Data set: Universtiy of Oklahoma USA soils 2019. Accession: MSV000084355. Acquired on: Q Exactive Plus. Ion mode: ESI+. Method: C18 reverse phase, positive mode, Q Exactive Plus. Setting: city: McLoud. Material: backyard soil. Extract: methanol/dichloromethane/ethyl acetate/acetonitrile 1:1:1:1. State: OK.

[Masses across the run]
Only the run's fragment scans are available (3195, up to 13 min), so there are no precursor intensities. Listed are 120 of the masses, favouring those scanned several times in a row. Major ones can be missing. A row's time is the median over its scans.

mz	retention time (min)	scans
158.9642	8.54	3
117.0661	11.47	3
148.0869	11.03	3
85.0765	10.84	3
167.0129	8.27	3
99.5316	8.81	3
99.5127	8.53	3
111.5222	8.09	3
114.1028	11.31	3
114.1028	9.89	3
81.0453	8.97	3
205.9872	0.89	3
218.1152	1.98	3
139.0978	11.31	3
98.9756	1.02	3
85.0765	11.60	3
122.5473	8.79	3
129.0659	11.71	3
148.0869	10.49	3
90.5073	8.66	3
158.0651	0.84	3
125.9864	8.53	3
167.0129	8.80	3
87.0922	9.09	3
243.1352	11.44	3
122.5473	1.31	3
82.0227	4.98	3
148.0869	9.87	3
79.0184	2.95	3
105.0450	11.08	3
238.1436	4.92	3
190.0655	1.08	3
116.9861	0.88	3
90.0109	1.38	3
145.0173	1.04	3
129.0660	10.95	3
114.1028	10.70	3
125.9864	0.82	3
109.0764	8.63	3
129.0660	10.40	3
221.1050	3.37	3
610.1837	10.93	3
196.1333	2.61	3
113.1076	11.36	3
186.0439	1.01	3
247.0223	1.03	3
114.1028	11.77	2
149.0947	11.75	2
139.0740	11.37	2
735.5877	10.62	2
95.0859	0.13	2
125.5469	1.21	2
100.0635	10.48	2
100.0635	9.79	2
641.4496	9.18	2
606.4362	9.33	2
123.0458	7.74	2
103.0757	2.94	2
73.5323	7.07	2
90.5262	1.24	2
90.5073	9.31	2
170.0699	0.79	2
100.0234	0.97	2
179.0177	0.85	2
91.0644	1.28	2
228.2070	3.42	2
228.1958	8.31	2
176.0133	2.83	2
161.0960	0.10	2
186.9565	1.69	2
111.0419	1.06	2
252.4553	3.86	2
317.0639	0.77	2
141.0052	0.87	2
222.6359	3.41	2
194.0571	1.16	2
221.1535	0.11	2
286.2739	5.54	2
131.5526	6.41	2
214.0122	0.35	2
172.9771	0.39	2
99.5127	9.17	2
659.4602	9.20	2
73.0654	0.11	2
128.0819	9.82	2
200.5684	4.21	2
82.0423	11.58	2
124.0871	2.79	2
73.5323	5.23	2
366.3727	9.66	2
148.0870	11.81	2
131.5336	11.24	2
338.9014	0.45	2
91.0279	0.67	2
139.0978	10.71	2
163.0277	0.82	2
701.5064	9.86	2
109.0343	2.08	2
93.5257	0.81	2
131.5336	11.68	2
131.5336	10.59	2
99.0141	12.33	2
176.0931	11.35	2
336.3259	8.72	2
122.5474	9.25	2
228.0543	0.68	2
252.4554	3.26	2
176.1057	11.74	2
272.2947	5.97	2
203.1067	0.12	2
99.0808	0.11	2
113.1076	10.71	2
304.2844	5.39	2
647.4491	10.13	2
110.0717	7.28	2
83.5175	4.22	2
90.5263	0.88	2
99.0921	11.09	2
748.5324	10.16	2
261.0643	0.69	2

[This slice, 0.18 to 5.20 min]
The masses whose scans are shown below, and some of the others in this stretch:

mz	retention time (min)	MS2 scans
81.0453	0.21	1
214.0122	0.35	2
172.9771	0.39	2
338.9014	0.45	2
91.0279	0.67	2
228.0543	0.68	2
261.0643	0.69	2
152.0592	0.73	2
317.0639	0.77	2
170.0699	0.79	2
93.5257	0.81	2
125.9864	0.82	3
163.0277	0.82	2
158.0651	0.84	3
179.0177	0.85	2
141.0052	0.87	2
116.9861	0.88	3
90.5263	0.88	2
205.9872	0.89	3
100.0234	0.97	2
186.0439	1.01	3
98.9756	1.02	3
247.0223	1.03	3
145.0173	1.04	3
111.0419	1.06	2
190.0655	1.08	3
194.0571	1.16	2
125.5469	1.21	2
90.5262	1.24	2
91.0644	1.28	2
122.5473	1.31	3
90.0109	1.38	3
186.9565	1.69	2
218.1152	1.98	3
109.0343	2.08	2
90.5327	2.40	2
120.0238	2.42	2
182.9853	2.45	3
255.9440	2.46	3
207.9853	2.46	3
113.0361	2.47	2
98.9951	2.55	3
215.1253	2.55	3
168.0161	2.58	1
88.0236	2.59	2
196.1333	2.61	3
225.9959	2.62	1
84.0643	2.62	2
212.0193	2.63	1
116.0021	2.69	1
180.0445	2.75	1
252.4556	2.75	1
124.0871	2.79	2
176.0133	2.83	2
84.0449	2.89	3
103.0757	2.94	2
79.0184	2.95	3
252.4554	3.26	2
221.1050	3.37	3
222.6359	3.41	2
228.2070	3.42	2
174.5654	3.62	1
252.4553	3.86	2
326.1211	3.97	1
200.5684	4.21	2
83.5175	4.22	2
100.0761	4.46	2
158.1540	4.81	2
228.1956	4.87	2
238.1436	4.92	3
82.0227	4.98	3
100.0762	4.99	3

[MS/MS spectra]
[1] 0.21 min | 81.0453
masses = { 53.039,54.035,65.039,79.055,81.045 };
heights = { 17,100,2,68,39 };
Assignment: Likely formula C4H4N2 ([M+H]+, ion C4H5N2+). Estimated probability 0.90.
Assigned peaks:
- 81.045 = precursor
- 54.035 = C3H4N+
Chance of each structure for C4H4N2 [M+H]+:
- Pyridazine, c1ccnnc1 27%
- Pyrimidine, c1cncnc1 9%
- Pyrazine, c1cnccn1 7%
- something else 57%

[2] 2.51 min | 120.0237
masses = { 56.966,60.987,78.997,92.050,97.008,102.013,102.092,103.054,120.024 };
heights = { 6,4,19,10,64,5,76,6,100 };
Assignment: No annotation.

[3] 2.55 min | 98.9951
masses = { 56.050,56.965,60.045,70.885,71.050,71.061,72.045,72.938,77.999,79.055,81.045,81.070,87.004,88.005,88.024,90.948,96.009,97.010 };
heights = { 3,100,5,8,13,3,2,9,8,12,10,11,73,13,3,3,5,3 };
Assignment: No confident match or formula.

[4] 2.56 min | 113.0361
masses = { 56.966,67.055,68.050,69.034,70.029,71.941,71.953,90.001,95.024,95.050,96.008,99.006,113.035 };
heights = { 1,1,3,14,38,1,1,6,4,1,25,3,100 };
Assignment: Tentatively Uracil, O=c1cc[nH]c(=O)[nH]1 (C4H4N2O2, [M+H]+). Estimated probability 0.52.
Assigned peaks:
- 113.035 = precursor
- 96.008 = C4H2NO2+
- 95.024 = C4H3N2O+
- 70.029 = C3H4NO+
Chance of each structure for C4H4N2O2 [M+H]+:
- Uracil, O=c1cc[nH]c(=O)[nH]1 52%
- something else 48%

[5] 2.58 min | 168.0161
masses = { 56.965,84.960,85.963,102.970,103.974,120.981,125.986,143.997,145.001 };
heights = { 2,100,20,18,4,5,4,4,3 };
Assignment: Likely inorganic or metal-containing ion. Estimated probability 0.80.

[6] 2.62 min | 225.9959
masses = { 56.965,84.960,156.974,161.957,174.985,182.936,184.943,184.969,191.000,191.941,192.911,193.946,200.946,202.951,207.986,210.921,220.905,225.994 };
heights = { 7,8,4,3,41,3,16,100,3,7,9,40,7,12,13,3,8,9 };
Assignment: Likely inorganic or metal-containing ion. Estimated probability 0.80.

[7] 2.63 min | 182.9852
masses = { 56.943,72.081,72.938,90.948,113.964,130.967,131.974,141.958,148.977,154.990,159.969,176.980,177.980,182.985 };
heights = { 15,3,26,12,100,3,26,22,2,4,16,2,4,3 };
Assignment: Likely inorganic or metal-containing ion. Estimated probability 0.80.

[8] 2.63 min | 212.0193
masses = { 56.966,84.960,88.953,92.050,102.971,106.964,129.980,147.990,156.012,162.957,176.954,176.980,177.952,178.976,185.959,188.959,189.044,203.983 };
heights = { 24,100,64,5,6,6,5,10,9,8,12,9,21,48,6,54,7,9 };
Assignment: Likely inorganic or metal-containing ion. Estimated probability 0.80.

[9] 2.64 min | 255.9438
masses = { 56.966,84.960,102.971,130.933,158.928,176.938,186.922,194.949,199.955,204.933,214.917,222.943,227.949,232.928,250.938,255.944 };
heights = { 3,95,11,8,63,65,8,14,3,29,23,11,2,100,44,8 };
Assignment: Likely inorganic or metal-containing ion. Estimated probability 0.80.

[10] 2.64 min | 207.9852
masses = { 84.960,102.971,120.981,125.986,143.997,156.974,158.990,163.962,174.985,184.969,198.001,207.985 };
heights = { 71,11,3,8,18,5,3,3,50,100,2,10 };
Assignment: Likely inorganic or metal-containing ion. Estimated probability 0.80.

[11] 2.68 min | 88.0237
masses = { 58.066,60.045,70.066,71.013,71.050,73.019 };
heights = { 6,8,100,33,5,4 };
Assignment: Not annotated.

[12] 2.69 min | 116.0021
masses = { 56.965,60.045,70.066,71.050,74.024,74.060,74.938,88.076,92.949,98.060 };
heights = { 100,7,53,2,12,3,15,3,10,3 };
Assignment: No annotation.

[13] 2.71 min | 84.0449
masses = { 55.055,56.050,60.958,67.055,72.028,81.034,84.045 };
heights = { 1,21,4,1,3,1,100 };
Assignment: Likely formula C4H5NO ([M+H]+, ion C4H6NO+). A better scan would help confirm this. Estimated probability 0.75.
Assigned peaks:
- 84.045 = precursor
- 56.050 = C3H6N+

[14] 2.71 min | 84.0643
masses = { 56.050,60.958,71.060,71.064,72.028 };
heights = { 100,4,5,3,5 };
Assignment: No annotation.

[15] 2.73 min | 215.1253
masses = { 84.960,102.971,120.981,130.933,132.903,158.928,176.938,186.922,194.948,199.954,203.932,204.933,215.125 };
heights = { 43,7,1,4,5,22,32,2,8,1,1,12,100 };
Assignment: Likely inorganic or metal-containing ion. Estimated probability 0.80.

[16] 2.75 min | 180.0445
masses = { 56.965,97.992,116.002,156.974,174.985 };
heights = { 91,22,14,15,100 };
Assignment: Likely calcium adduct ion: CaC6H10N3O+. Estimated probability 0.59.

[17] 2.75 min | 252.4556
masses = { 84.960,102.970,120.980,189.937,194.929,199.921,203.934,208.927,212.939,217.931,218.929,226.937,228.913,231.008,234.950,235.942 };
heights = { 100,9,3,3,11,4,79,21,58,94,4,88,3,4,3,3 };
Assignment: Likely inorganic or metal-containing ion. Estimated probability 0.80.

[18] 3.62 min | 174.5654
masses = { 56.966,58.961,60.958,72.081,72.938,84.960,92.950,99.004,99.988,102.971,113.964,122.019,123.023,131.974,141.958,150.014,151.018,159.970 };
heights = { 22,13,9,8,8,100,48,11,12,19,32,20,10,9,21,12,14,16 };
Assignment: Not annotated.

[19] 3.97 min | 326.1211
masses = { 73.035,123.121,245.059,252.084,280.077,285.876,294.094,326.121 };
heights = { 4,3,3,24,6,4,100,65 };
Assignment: Losses from the precursor: CH4O to 294.094. Tentative formulas, best first: C19H17FNO3+ 0.32.

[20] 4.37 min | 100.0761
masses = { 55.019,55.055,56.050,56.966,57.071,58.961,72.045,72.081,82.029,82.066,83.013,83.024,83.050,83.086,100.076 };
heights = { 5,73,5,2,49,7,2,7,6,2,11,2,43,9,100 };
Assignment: The ion is C5H10NO+. Estimated probability 1.00.
Assigned peaks:
- 100.076 = precursor
- 83.050 = C5H7O+
- 72.081 = C4H10N+
- 57.071 = C4H9+
- 56.050 = C3H6N+
- 55.055 = C4H7+
- 55.019 = C3H3O+

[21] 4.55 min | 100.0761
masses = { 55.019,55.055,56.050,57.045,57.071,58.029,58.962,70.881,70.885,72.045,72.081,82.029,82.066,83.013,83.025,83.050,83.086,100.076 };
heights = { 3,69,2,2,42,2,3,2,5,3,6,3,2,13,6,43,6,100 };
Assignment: The ion is C5H10NO+. Estimated probability 1.00.
Assigned peaks:
- 100.076 = precursor
- 83.050 = C5H7O+
- 72.081 = C4H10N+
- 72.045 = C3H6NO+
- 57.071 = C4H9+
- 55.055 = C4H7+

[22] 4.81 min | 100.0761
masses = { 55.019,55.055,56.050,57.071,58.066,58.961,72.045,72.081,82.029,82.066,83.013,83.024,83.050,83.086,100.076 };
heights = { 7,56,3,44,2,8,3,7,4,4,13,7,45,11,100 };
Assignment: The ion is C5H10NO+. Estimated probability 1.00.
Assigned peaks:
- 100.076 = precursor
- 83.050 = C5H7O+
- 82.066 = C5H8N+
- 72.081 = C4H10N+
- 72.045 = C3H6NO+
- 57.071 = C4H9+
- 56.050 = C3H6N+
- 55.055 = C4H7+
- 55.019 = C3H3O+

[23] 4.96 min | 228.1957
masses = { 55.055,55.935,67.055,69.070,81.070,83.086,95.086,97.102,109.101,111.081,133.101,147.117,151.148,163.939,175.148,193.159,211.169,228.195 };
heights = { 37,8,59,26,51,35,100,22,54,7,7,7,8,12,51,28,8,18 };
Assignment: The ion is C13H26NO2+. Estimated probability 0.98.
Assigned peaks:
- 228.195 = precursor
- 211.169 = C13H23O2+
- 193.159 = C13H21O+
- 175.148 = C13H19+
- 151.148 = C11H19+
- 147.117 = C11H15+
- 133.101 = C10H13+
- 111.081 = C7H11O+
- 109.101 = C8H13+
- 97.102 = C7H13+
- 95.086 = C7H11+
- 83.086 = C6H11+
- 81.070 = C6H9+
- 69.070 = C5H9+
- 67.055 = C5H7+
- 55.055 = C4H7+

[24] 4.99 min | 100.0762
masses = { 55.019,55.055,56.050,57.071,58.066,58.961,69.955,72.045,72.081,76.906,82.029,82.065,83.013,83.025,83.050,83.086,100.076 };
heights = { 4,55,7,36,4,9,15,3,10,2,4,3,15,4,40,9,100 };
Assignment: The ion is C5H10NO+. Estimated probability 1.00.
Assigned peaks:
- 100.076 = precursor
- 83.050 = C5H7O+
- 82.065 = C5H8N+
- 72.081 = C4H10N+
- 72.045 = C3H6NO+
- 58.066 = C3H8N+
- 57.071 = C4H9+
- 56.050 = C3H6N+
- 55.055 = C4H7+
- 55.019 = C3H3O+

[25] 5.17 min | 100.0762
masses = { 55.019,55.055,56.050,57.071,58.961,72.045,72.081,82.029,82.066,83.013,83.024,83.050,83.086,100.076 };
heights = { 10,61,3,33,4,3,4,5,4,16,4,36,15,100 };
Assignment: The ion is C5H10NO+. Estimated probability 1.00.
Assigned peaks:
- 100.076 = precursor
- 83.050 = C5H7O+
- 82.066 = C5H8N+
- 72.081 = C4H10N+
- 72.045 = C3H6NO+
- 57.071 = C4H9+
- 56.050 = C3H6N+
- 55.055 = C4H7+
- 55.019 = C3H3O+

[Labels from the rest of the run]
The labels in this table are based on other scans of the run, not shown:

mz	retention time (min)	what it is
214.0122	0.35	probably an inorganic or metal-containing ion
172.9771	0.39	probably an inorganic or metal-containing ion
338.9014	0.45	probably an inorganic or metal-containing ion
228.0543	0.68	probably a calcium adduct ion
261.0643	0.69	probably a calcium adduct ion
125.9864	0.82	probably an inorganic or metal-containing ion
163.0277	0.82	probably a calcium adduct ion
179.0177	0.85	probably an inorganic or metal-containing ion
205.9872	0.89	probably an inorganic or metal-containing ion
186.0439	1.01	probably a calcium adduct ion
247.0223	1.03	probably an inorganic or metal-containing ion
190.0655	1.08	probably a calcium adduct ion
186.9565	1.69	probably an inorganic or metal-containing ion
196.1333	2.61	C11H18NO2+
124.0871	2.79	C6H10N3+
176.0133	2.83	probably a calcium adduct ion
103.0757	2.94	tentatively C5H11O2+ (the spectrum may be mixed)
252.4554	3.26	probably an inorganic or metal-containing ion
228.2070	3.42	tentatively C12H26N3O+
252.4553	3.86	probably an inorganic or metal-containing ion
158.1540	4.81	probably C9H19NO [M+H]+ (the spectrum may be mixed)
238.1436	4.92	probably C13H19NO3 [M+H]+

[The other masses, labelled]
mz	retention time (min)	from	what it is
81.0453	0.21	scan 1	probably C4H4N2 [M+H]+
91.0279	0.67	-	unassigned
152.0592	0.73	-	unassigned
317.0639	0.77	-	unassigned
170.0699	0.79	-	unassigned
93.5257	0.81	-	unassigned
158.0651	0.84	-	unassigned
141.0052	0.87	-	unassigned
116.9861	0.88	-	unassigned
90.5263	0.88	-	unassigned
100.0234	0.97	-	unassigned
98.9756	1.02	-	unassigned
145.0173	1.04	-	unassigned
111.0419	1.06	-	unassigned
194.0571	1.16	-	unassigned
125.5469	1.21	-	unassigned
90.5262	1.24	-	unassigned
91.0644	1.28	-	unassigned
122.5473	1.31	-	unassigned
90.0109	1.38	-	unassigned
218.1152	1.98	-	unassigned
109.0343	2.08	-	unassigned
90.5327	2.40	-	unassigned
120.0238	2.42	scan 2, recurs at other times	unassigned (perhaps background, or a peak's tail)
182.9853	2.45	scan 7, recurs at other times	probably an inorganic or metal-containing ion (perhaps background, or a peak's tail)
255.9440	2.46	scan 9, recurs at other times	probably an inorganic or metal-containing ion (perhaps background, or a peak's tail)
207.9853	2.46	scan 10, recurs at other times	probably an inorganic or metal-containing ion (perhaps background, or a peak's tail)
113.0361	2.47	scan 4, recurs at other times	tentatively Uracil, C4H4N2O2 [M+H]+ (perhaps background, or a peak's tail)
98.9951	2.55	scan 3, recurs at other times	unassigned (perhaps background, or a peak's tail)
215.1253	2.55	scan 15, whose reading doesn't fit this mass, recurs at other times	unassigned (perhaps background, or a peak's tail)
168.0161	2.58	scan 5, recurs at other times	probably an inorganic or metal-containing ion (perhaps background, or a peak's tail)
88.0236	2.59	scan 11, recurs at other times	unassigned (perhaps background, or a peak's tail)
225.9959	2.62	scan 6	probably an inorganic or metal-containing ion
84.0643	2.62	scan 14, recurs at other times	unassigned (perhaps background, or a peak's tail)
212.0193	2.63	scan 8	probably an inorganic or metal-containing ion
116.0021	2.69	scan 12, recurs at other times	unassigned (perhaps background, or a peak's tail)
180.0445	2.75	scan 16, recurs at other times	probably a calcium adduct ion (perhaps background, or a peak's tail)
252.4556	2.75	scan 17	probably an inorganic or metal-containing ion
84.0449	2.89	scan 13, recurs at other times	probably C4H5NO [M+H]+ (perhaps background, or a peak's tail)
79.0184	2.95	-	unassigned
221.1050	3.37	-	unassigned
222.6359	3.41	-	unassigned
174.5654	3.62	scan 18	unassigned
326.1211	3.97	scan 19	unassigned
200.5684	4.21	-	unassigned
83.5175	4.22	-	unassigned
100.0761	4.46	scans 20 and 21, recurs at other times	C5H10NO+ (perhaps background, or a peak's tail)
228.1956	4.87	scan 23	C13H26NO2+
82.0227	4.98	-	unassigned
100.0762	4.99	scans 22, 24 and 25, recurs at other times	C5H10NO+ (perhaps background, or a peak's tail)